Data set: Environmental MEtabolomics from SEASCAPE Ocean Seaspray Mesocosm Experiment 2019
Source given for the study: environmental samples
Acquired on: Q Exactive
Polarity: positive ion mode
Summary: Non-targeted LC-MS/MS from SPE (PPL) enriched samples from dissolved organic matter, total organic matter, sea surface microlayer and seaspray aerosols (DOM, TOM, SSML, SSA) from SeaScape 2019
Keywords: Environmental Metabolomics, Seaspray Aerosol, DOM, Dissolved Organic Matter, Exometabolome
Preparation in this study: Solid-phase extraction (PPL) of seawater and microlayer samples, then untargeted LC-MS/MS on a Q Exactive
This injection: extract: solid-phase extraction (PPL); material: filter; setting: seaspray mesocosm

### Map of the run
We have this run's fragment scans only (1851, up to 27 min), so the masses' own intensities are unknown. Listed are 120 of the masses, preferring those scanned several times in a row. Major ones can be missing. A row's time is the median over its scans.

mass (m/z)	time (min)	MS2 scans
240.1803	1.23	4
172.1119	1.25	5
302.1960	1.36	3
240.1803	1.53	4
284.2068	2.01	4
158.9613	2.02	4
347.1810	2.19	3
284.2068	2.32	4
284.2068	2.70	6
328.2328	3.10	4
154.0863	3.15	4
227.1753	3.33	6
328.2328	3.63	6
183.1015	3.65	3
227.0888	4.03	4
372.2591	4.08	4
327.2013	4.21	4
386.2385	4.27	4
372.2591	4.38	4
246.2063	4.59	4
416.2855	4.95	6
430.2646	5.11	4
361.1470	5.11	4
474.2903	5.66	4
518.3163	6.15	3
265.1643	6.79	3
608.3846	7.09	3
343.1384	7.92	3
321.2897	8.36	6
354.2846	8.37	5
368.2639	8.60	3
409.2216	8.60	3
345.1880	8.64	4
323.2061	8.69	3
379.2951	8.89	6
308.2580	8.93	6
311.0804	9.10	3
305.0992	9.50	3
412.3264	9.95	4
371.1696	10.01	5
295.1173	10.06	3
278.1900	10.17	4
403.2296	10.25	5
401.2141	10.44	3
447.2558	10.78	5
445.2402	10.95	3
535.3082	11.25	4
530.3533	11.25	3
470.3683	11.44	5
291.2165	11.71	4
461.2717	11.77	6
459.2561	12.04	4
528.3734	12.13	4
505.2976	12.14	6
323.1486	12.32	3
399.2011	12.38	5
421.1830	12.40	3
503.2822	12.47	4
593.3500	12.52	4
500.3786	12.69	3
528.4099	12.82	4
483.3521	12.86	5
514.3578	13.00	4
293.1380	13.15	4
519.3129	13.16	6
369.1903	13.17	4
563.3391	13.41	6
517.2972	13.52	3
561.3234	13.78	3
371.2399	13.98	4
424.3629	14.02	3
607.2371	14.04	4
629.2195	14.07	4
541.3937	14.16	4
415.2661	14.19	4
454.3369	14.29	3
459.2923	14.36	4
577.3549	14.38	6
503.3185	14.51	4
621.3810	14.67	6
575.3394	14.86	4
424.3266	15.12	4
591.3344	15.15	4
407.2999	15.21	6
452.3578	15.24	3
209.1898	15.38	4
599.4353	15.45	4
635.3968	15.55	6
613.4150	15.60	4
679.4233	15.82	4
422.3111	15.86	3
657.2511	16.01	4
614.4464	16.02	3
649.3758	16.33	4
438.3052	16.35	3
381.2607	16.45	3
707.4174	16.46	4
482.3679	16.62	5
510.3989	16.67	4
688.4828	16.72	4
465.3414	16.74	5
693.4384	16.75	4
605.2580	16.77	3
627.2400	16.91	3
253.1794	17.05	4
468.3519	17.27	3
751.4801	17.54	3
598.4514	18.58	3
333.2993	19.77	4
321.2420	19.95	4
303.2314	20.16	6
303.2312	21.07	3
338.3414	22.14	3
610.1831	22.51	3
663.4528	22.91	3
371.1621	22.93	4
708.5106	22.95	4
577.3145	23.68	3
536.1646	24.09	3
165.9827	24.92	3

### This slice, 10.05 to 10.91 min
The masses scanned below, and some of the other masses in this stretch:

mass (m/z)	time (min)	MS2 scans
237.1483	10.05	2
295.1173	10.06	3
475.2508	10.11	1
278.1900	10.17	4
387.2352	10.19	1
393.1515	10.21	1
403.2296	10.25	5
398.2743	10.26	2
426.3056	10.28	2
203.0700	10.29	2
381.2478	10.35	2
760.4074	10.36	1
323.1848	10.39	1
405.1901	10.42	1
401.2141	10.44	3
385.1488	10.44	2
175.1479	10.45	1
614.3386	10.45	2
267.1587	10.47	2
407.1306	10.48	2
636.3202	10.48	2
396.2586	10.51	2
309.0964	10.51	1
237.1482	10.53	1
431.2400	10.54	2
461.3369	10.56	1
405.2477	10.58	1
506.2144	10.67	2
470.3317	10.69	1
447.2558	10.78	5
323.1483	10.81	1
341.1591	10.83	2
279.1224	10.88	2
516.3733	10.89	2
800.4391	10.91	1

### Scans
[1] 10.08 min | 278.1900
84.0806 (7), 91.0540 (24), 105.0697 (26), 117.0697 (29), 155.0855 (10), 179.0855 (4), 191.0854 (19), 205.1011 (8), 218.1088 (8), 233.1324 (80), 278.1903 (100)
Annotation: Level 2: Amitriptyline | C20H23N | [M+H]+ | CN(C)CCC=C1c2ccccc2CCc2ccccc21. (Dibenzocycloheptenes).
Annotated peaks: 84.0806 = C5H10N+ | 91.0540 = C7H7+ benzyl/tropylium | 105.0697 = C8H9+ | 117.0697 = C9H9+ | 155.0855 = C12H11+ | 179.0855 = C14H11+ | 191.0854 = C15H11+ | 205.1011 = C16H13+ (*C=C1c2ccccc2CCc2ccccc21) | 233.1324 = C18H17+ | 278.1903 = C20H24N+ precursor

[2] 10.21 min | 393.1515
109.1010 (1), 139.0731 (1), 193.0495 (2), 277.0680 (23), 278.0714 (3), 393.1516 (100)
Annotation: Ion C18H26NaO8+, likely [M+Na]+ of C18H26O8; structure open. Estimated probability 0.98. Likely class: Benzene and substituted derivatives.
Annotated peaks: 109.1010 = C8H13+ | 139.0731 = C6H12NaO2+ | 193.0495 = C10H9O4+ | 277.0680 = C12H14NaO6+ | 393.1516 = C18H26NaO8+ precursor

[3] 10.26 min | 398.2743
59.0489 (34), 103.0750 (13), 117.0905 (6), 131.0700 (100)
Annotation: Ion C18H40NO8+, likely [M+NH4]+ of C18H36O8; structure open. Estimated probability 0.98. Likely class: Organooxygen compounds.
Structure candidates for C18H36O8 [M+NH4]+, most likely first: CC(O)COC(C)COC(C)COC(C)COC(C)COC(C)C(=O)O (in silico), p=0.20 | CC(O)COC(C)COC(C)COC(C)C(=O)OC(C)COC(C)CO, p=0.03 | none of these, p=0.77
Annotated peaks: 59.0489 = C3H7O+ | 103.0750 = C5H11O2+ | 117.0905 = C6H13O2+ | 131.0700 = C6H11O3+

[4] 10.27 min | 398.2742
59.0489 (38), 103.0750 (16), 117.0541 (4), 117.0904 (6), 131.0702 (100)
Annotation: Ion C18H40NO8+, likely [M+NH4]+ of C18H36O8; structure open. Estimated probability 0.97.
Structure candidates for C18H36O8 [M+NH4]+, most likely first: CC(O)COC(C)COC(C)COC(C)COC(C)COC(C)C(=O)O (in silico), p=0.20 | CC(O)COC(C)COC(C)COC(C)C(=O)OC(C)COC(C)CO, p=0.03 | none of these, p=0.77
Annotated peaks: 59.0489 = C3H7O+ | 103.0750 = C5H11O2+ | 117.0541 = C5H9O3+ | 117.0904 = C6H13O2+ | 131.0702 = C6H11O3+

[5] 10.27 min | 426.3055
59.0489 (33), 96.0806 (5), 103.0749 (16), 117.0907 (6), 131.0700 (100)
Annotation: Ion formula probably C20H44NO8+. Estimated probability 0.67.
Annotated peaks: 59.0489 = C3H7O+ | 103.0749 = C5H11O2+ | 117.0907 = C6H13O2+ | 131.0700 = C6H11O3+

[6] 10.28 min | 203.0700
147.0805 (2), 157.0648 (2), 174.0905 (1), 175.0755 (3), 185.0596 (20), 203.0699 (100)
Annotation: Ion C12H11O3+, likely [M+H]+ of C12H10O3; structure open. Estimated probability 0.77.
Annotated peaks: 147.0805 = C10H11O+ | 157.0648 = C11H9O+ | 175.0755 = C11H11O2+ | 185.0596 = C12H9O2+ | 203.0699 = C12H11O3+ precursor

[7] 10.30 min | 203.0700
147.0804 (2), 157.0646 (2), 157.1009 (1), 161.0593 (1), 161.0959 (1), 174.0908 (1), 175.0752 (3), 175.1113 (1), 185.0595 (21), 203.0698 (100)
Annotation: Ion C12H11O3+, likely [M+H]+ of C12H10O3; structure open. Estimated probability 0.76.
Annotated peaks: 147.0804 = C10H11O+ | 157.0646 = C11H9O+ | 161.0593 = C10H9O2+ | 175.0752 = C11H11O2+ | 185.0595 = C12H9O2+ | 203.0698 = C12H11O3+ precursor

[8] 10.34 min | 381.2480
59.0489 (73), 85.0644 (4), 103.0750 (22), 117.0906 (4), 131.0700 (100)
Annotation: Comes out with scan 3, and together they fit one molecule, C18H36O8, as [M+NH4]+ there and [M+H]+ here. That would make the ion C18H37O8+.
Structure candidates for C18H36O8 [M+H]+, most likely first: CC(O)COC(C)COC(C)COC(C)COC(C)COC(C)C(=O)O (in silico), p=0.18 | CC(O)COC(C)COC(C)COC(C)C(=O)OC(C)COC(C)CO, p=0.05 | CC(O)COC(C)COC(C)COC(C)COC(C)COCCC(=O)O, p=0.03 | none of these, p=0.74
Annotated peaks: 59.0489 = C3H7O+ | 85.0644 = C5H9O+ | 103.0750 = C5H11O2+ | 117.0906 = C6H13O2+ | 131.0700 = C6H11O3+

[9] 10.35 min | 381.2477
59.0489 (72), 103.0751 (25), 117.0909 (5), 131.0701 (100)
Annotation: Comes out with scan 3, and together they fit one molecule, C18H36O8, as [M+NH4]+ there and [M+H]+ here. That would make the ion C18H37O8+.
Structure candidates for C18H36O8 [M+H]+, most likely first: CC(O)COC(C)COC(C)COC(C)COC(C)COC(C)C(=O)O (in silico), p=0.18 | CC(O)COC(C)COC(C)COC(C)C(=O)OC(C)COC(C)CO, p=0.05 | CC(O)COC(C)COC(C)COC(C)COC(C)COCCC(=O)O, p=0.03 | none of these, p=0.74
Annotated peaks: 59.0489 = C3H7O+ | 103.0751 = C5H11O2+ | 117.0909 = C6H13O2+ | 131.0701 = C6H11O3+

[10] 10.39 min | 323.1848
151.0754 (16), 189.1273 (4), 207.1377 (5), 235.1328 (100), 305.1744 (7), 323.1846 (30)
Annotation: Ion formula C18H27O5+; adduct and structure open. Estimated probability 1.00.
Annotated peaks: 151.0754 = C9H11O2+ | 189.1273 = C13H17O+ | 207.1377 = C13H19O2+ | 235.1328 = C14H19O3+ | 305.1744 = C18H25O4+ | 323.1846 = C18H27O5+ precursor

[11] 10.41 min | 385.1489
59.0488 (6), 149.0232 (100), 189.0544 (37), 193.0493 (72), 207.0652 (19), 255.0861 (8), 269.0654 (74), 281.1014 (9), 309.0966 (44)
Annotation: Ion C18H25O9+, likely [M+H]+ of C18H24O9; structure open. Estimated probability 0.93.
Annotated peaks: 59.0488 = C3H7O+ | 149.0232 = C8H5O3+ | 189.0544 = C11H9O3+ | 193.0493 = C10H9O4+ | 207.0652 = C11H11O4+ | 255.0861 = C12H15O6+ | 269.0654 = C12H13O7+ | 281.1014 = C14H17O6+ | 309.0966 = C15H17O7+

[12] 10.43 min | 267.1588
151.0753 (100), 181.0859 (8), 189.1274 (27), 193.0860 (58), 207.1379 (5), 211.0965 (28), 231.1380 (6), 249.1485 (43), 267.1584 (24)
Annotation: Ion formula C15H23O4+; adduct and structure open. Estimated probability 1.00.
Annotated peaks: 151.0753 = C9H11O2+ | 181.0859 = C10H13O3+ | 189.1274 = C13H17O+ | 193.0860 = C11H13O3+ | 207.1379 = C13H19O2+ | 211.0965 = C11H15O4+ | 231.1380 = C15H19O2+ | 249.1485 = C15H21O3+ | 267.1584 = C15H23O4+ precursor

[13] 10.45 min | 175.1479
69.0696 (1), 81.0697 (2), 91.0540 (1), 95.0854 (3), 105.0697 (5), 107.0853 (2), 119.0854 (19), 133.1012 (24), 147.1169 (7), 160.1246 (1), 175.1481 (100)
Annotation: Ion formula C13H19+; adduct and structure open. Estimated probability 1.00.
Annotated peaks: 69.0696 = C5H9+ | 81.0697 = C6H9+ | 91.0540 = C7H7+ | 95.0854 = C7H11+ | 105.0697 = C8H9+ | 107.0853 = C8H11+ | 119.0854 = C9H11+ | 133.1012 = C10H13+ | 147.1169 = C11H15+ | 175.1481 = C13H19+ precursor

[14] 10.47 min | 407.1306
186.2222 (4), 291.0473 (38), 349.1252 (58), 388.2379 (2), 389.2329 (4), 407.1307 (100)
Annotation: Elutes with scan 11, and together they fit one molecule, C18H24O9, as [M+H]+ there and [M+Na]+ here. So this ion is probably C18H24NaO9+.
Annotated peaks: 291.0473 = C12H12NaO7+ | 349.1252 = C16H22NaO7+ | 407.1307 = C18H24NaO9+ precursor

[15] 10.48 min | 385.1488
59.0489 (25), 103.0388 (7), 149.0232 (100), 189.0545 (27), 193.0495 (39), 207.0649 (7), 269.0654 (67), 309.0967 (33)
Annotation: Ion C18H25O9+, likely [M+H]+ of C18H24O9; structure open. Estimated probability 0.94. Likely class: Benzene and substituted derivatives.
Annotated peaks: 59.0489 = C3H7O+ | 103.0388 = C4H7O3+ | 149.0232 = C8H5O3+ | 189.0545 = C11H9O3+ | 193.0495 = C10H9O4+ | 207.0649 = C11H11O4+ | 269.0654 = C12H13O7+ | 309.0967 = C15H17O7+

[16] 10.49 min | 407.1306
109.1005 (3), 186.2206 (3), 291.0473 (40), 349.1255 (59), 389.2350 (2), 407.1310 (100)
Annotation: Appears at about the same time as scan 11, and together they fit one molecule, C18H24O9, as [M+H]+ there and [M+Na]+ here. That would make the ion C18H24NaO9+.
Annotated peaks: 109.1005 = C8H13+ | 291.0473 = C12H12NaO7+ | 349.1255 = C16H22NaO7+ | 407.1310 = C18H24NaO9+ precursor

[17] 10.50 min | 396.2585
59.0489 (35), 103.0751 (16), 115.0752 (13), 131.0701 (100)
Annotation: Ion C18H38NO8+, likely [M+NH4]+ of C18H34O8; structure open. Estimated probability 0.93.
Annotated peaks: 59.0489 = C3H7O+ | 103.0751 = C5H11O2+ | 115.0752 = C6H11O2+ | 131.0701 = C6H11O3+

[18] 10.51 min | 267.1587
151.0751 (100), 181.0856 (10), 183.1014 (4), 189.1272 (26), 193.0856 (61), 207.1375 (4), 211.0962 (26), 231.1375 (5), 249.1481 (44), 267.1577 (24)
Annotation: Ion formula C15H23O4+; adduct and structure open. Estimated probability 1.00.
Annotated peaks: 151.0751 = C9H11O2+ | 181.0856 = C10H13O3+ | 183.1014 = C10H15O3+ | 189.1272 = C13H17O+ | 193.0856 = C11H13O3+ | 207.1375 = C13H19O2+ | 211.0962 = C11H15O4+ | 231.1375 = C15H19O2+ | 249.1481 = C15H21O3+ | 267.1577 = C15H23O4+ precursor

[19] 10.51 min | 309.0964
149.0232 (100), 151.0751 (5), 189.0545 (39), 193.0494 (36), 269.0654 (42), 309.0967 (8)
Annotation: Ion formula C15H17O7+; adduct and structure open. Estimated probability 0.99.
Annotated peaks: 149.0232 = C8H5O3+ | 151.0751 = C9H11O2+ | 189.0545 = C11H9O3+ | 193.0494 = C10H9O4+ | 269.0654 = C12H13O7+ | 309.0967 = C15H17O7+ precursor

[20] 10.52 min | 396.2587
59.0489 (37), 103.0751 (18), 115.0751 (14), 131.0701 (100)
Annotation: Ion C18H38NO8+, likely [M+NH4]+ of C18H34O8; structure open. Estimated probability 0.93.
Annotated peaks: 59.0489 = C3H7O+ | 103.0751 = C5H11O2+ | 115.0751 = C6H11O2+ | 131.0701 = C6H11O3+

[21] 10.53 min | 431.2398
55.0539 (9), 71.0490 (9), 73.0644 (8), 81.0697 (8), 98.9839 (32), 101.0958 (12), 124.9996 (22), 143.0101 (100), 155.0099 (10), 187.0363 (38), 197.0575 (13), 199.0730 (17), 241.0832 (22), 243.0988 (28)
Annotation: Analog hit: a known compound | CCCCOCCOP(=O)(OCCOCCCC)OCCOCCC(C)O | [M+H]+ | delta +15.9949 | +O. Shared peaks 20, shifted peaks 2. Formula C18H39O9P, [M+H]+. The formula is firmer than the structure.
Annotated peaks: 55.0539 = C4H7+ | 71.0490 = C4H7O+ | 73.0644 = C4H9O+ | 81.0697 = C6H9+ | 98.9839 = H4O4P+ | 101.0958 = C6H13O+ | 124.9996 = C2H6O4P+ | 143.0101 = C2H8O5P+ | 155.0099 = C3H8O5P+ | 187.0363 = C4H12O6P+ | 197.0575 = C6H14O5P+ | 199.0730 = C6H16O5P+ | 241.0832 = C8H18O6P+ | 243.0988 = C8H20O6P+

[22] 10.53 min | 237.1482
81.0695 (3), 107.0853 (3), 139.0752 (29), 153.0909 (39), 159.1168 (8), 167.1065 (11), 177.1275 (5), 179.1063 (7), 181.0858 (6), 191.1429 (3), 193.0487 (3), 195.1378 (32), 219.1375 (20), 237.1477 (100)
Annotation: Ion formula C14H21O3+; adduct and structure open. Estimated probability 1.00.
Annotated peaks: 81.0695 = C6H9+ | 107.0853 = C8H11+ | 139.0752 = C8H11O2+ | 153.0909 = C9H13O2+ | 159.1168 = C12H15+ | 167.1065 = C10H15O2+ | 177.1275 = C12H17O+ | 179.1063 = C11H15O2+ | 181.0858 = C10H13O3+ | 191.1429 = C13H19O+ | 195.1378 = C12H19O2+ | 219.1375 = C14H19O2+ | 237.1477 = C14H21O3+ precursor

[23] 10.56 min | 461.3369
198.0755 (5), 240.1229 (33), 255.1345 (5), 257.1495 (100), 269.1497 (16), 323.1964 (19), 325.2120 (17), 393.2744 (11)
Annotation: Ion C27H45N2O4+; neutral C27H44N2O4, RDBE 7; structure open.
Annotated peaks: 198.0755 = C9H12NO4+ | 240.1229 = C12H18NO4+ | 257.1495 = C12H21N2O4+ | 269.1497 = C13H21N2O4+ | 323.1964 = C17H27N2O4+ | 325.2120 = C17H29N2O4+ | 393.2744 = C22H37N2O4+

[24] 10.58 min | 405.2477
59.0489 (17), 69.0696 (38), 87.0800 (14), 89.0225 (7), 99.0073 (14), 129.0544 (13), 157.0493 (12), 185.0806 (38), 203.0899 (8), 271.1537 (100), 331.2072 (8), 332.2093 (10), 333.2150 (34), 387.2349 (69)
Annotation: Ion C20H37O8+, likely [M+H]+ of C20H36O8; structure open. Estimated probability 0.70.
Annotated peaks: 59.0489 = C3H7O+ | 69.0696 = C5H9+ | 87.0800 = C5H11O+ | 89.0225 = C3H5O3+ | 99.0073 = C4H3O3+ | 129.0544 = C6H9O3+ | 157.0493 = C7H9O4+ | 185.0806 = C9H13O4+ | 271.1537 = C14H23O5+

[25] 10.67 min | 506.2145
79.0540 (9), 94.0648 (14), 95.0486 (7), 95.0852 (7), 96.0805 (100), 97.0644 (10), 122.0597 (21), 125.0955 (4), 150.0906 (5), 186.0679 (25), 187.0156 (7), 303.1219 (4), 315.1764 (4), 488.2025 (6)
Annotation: Level 4: C22H37NO10P+.
Annotated peaks: 79.0540 = C6H7+ | 94.0648 = C6H8N+ | 95.0486 = C6H7O+ | 95.0852 = C7H11+ | 96.0805 = C6H10N+ | 97.0644 = C6H9O+ | 122.0597 = C7H8NO+ | 125.0955 = C8H13O+ | 150.0906 = C9H12NO+ | 187.0156 = C7H8O4P+ | 488.2025 = C22H35NO9P+

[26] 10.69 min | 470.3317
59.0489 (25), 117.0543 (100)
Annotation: Ion C22H48NO9+, likely [M+NH4]+ of C22H44O9; structure open. Estimated probability 0.93.
Annotated peaks: 59.0489 = C3H7O+ | 117.0543 = C5H9O3+

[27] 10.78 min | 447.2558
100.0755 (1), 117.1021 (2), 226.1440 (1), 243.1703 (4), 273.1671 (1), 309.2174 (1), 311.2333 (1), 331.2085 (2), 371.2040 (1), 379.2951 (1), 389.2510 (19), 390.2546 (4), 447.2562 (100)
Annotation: Ion C20H40NaO9+, likely [M+Na]+ of C20H40O9; structure open. Estimated probability 0.92.
Structure candidates for C20H40O9 [M+Na]+, most likely first: CC(O)COC(C)COC(C)COC(C)COC(C)COC(C)COCC(=O)O (in silico), p=0.05 | CC(CO)OCC(C)OCC(C)OCC(C)OCC(C)OCC(C)OCC(=O)O (in silico), p=0.05 | O=C(O)COCCCOCCCOCCCOCCCOCCCOCCCO (in silico), p=0.03 | none of these, p=0.87
Annotated peaks: 273.1671 = C12H26NaO5+ | 331.2085 = C15H32NaO6+ | 371.2040 = C17H32NaO7+ | 389.2510 = C18H38NaO7+ | 447.2562 = C20H40NaO9+ precursor

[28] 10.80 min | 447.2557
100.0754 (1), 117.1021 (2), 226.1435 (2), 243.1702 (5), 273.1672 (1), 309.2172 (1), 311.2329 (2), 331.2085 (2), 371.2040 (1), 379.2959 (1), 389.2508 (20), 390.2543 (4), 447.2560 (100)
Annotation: Ion C20H40NaO9+, likely [M+Na]+ of C20H40O9; structure open. Estimated probability 0.92.
Structure candidates for C20H40O9 [M+Na]+, most likely first: CC(O)COC(C)COC(C)COC(C)COC(C)COC(C)COCC(=O)O (in silico), p=0.05 | CC(CO)OCC(C)OCC(C)OCC(C)OCC(C)OCC(C)OCC(=O)O (in silico), p=0.05 | O=C(O)COCCCOCCCOCCCOCCCOCCCOCCCO (in silico), p=0.03 | none of these, p=0.87
Annotated peaks: 273.1672 = C12H26NaO5+ | 331.2085 = C15H32NaO6+ | 371.2040 = C17H32NaO7+ | 389.2508 = C18H38NaO7+ | 447.2560 = C20H40NaO9+ precursor

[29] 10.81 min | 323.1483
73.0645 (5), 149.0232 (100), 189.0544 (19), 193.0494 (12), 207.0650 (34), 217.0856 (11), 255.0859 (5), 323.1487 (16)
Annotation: Ion formula C17H23O6+; adduct and structure open. Estimated probability 0.92. Likely class: Benzene and substituted derivatives.
Annotated peaks: 73.0645 = C4H9O+ | 149.0232 = C8H5O3+ | 189.0544 = C11H9O3+ | 193.0494 = C10H9O4+ | 207.0650 = C11H11O4+ | 217.0856 = C13H13O3+ | 255.0859 = C12H15O6+ | 323.1487 = C17H23O6+ precursor

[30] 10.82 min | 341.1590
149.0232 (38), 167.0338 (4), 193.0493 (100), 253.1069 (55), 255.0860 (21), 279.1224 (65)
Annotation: Ion C17H25O7+, likely [M+H]+ of C17H24O7; structure open. Estimated probability 0.96.
Annotated peaks: 149.0232 = C8H5O3+ | 167.0338 = C8H7O4+ | 193.0493 = C10H9O4+ | 253.1069 = C13H17O5+ | 255.0860 = C12H15O6+ | 279.1224 = C15H19O5+

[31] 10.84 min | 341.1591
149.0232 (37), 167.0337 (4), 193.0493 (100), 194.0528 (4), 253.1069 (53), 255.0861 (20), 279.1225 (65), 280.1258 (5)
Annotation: Ion C17H25O7+, likely [M+H]+ of C17H24O7; structure open. Estimated probability 0.96. Likely class: Benzene and substituted derivatives.
Annotated peaks: 149.0232 = C8H5O3+ | 167.0337 = C8H7O4+ | 193.0493 = C10H9O4+ | 253.1069 = C13H17O5+ | 255.0861 = C12H15O6+ | 279.1225 = C15H19O5+

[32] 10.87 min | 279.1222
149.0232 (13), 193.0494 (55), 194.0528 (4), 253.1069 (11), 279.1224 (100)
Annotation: Ion formula C15H19O5+; adduct and structure open. Estimated probability 0.99.
Annotated peaks: 149.0232 = C8H5O3+ | 193.0494 = C10H9O4+ | 253.1069 = C13H17O5+ | 279.1224 = C15H19O5+ precursor

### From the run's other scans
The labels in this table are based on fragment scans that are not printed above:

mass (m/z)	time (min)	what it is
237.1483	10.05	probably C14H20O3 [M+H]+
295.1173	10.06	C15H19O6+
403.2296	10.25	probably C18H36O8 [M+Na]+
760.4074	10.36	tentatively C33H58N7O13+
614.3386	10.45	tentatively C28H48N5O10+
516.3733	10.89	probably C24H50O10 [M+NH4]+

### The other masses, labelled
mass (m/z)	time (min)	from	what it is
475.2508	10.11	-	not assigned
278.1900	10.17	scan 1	putatively Amitriptyline, C20H23N [M+H]+
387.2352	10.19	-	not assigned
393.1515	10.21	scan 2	probably C18H26O8 [M+Na]+
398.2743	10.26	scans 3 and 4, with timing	probably [M+NH4]+ of the molecule that gives 381.2478 (C18H36O8)
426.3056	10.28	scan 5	tentatively C20H44NO8+
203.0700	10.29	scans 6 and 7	probably C12H10O3 [M+H]+
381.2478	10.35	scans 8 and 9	probably C18H36O8 [M+H]+
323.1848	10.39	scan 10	C18H27O5+
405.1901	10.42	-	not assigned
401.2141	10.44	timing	probably [M+Na]+ of the molecule that gives 396.2586 (C18H34O8)
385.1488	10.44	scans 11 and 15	probably C18H24O9 [M+H]+
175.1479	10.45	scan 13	C13H19+
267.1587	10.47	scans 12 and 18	C15H23O4+
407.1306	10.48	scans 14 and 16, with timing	probably [M+Na]+ of the molecule that gives 385.1488 (C18H24O9)
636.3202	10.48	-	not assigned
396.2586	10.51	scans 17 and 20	probably C18H34O8 [M+NH4]+
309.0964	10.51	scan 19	C15H17O7+
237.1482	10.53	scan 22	C14H21O3+
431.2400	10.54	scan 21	probably C18H39O9P [M+H]+
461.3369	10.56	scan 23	C27H45N2O4+
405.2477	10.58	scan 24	probably C20H36O8 [M+H]+
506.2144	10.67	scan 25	C22H37NO10P+
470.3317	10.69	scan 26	probably C22H44O9 [M+NH4]+
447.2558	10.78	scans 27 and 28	probably C20H40O9 [M+Na]+
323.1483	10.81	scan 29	C17H23O6+
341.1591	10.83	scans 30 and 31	probably C17H24O7 [M+H]+
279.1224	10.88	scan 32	C15H19O5+
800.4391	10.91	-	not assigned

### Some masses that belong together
- At 10.35 min, 2 masses probably come from one molecule, C18H36O8: 381.2478 [M+H]+ and 398.2743 [M+NH4]+.
- At 10.44 min, 2 masses probably come from one molecule, C18H24O9: 385.1488 [M+H]+ and 407.1306 [M+Na]+.
- At 10.51 min, 2 masses probably come from one molecule, C18H34O8: 396.2586 [M+NH4]+ and 401.2141 [M+Na]+.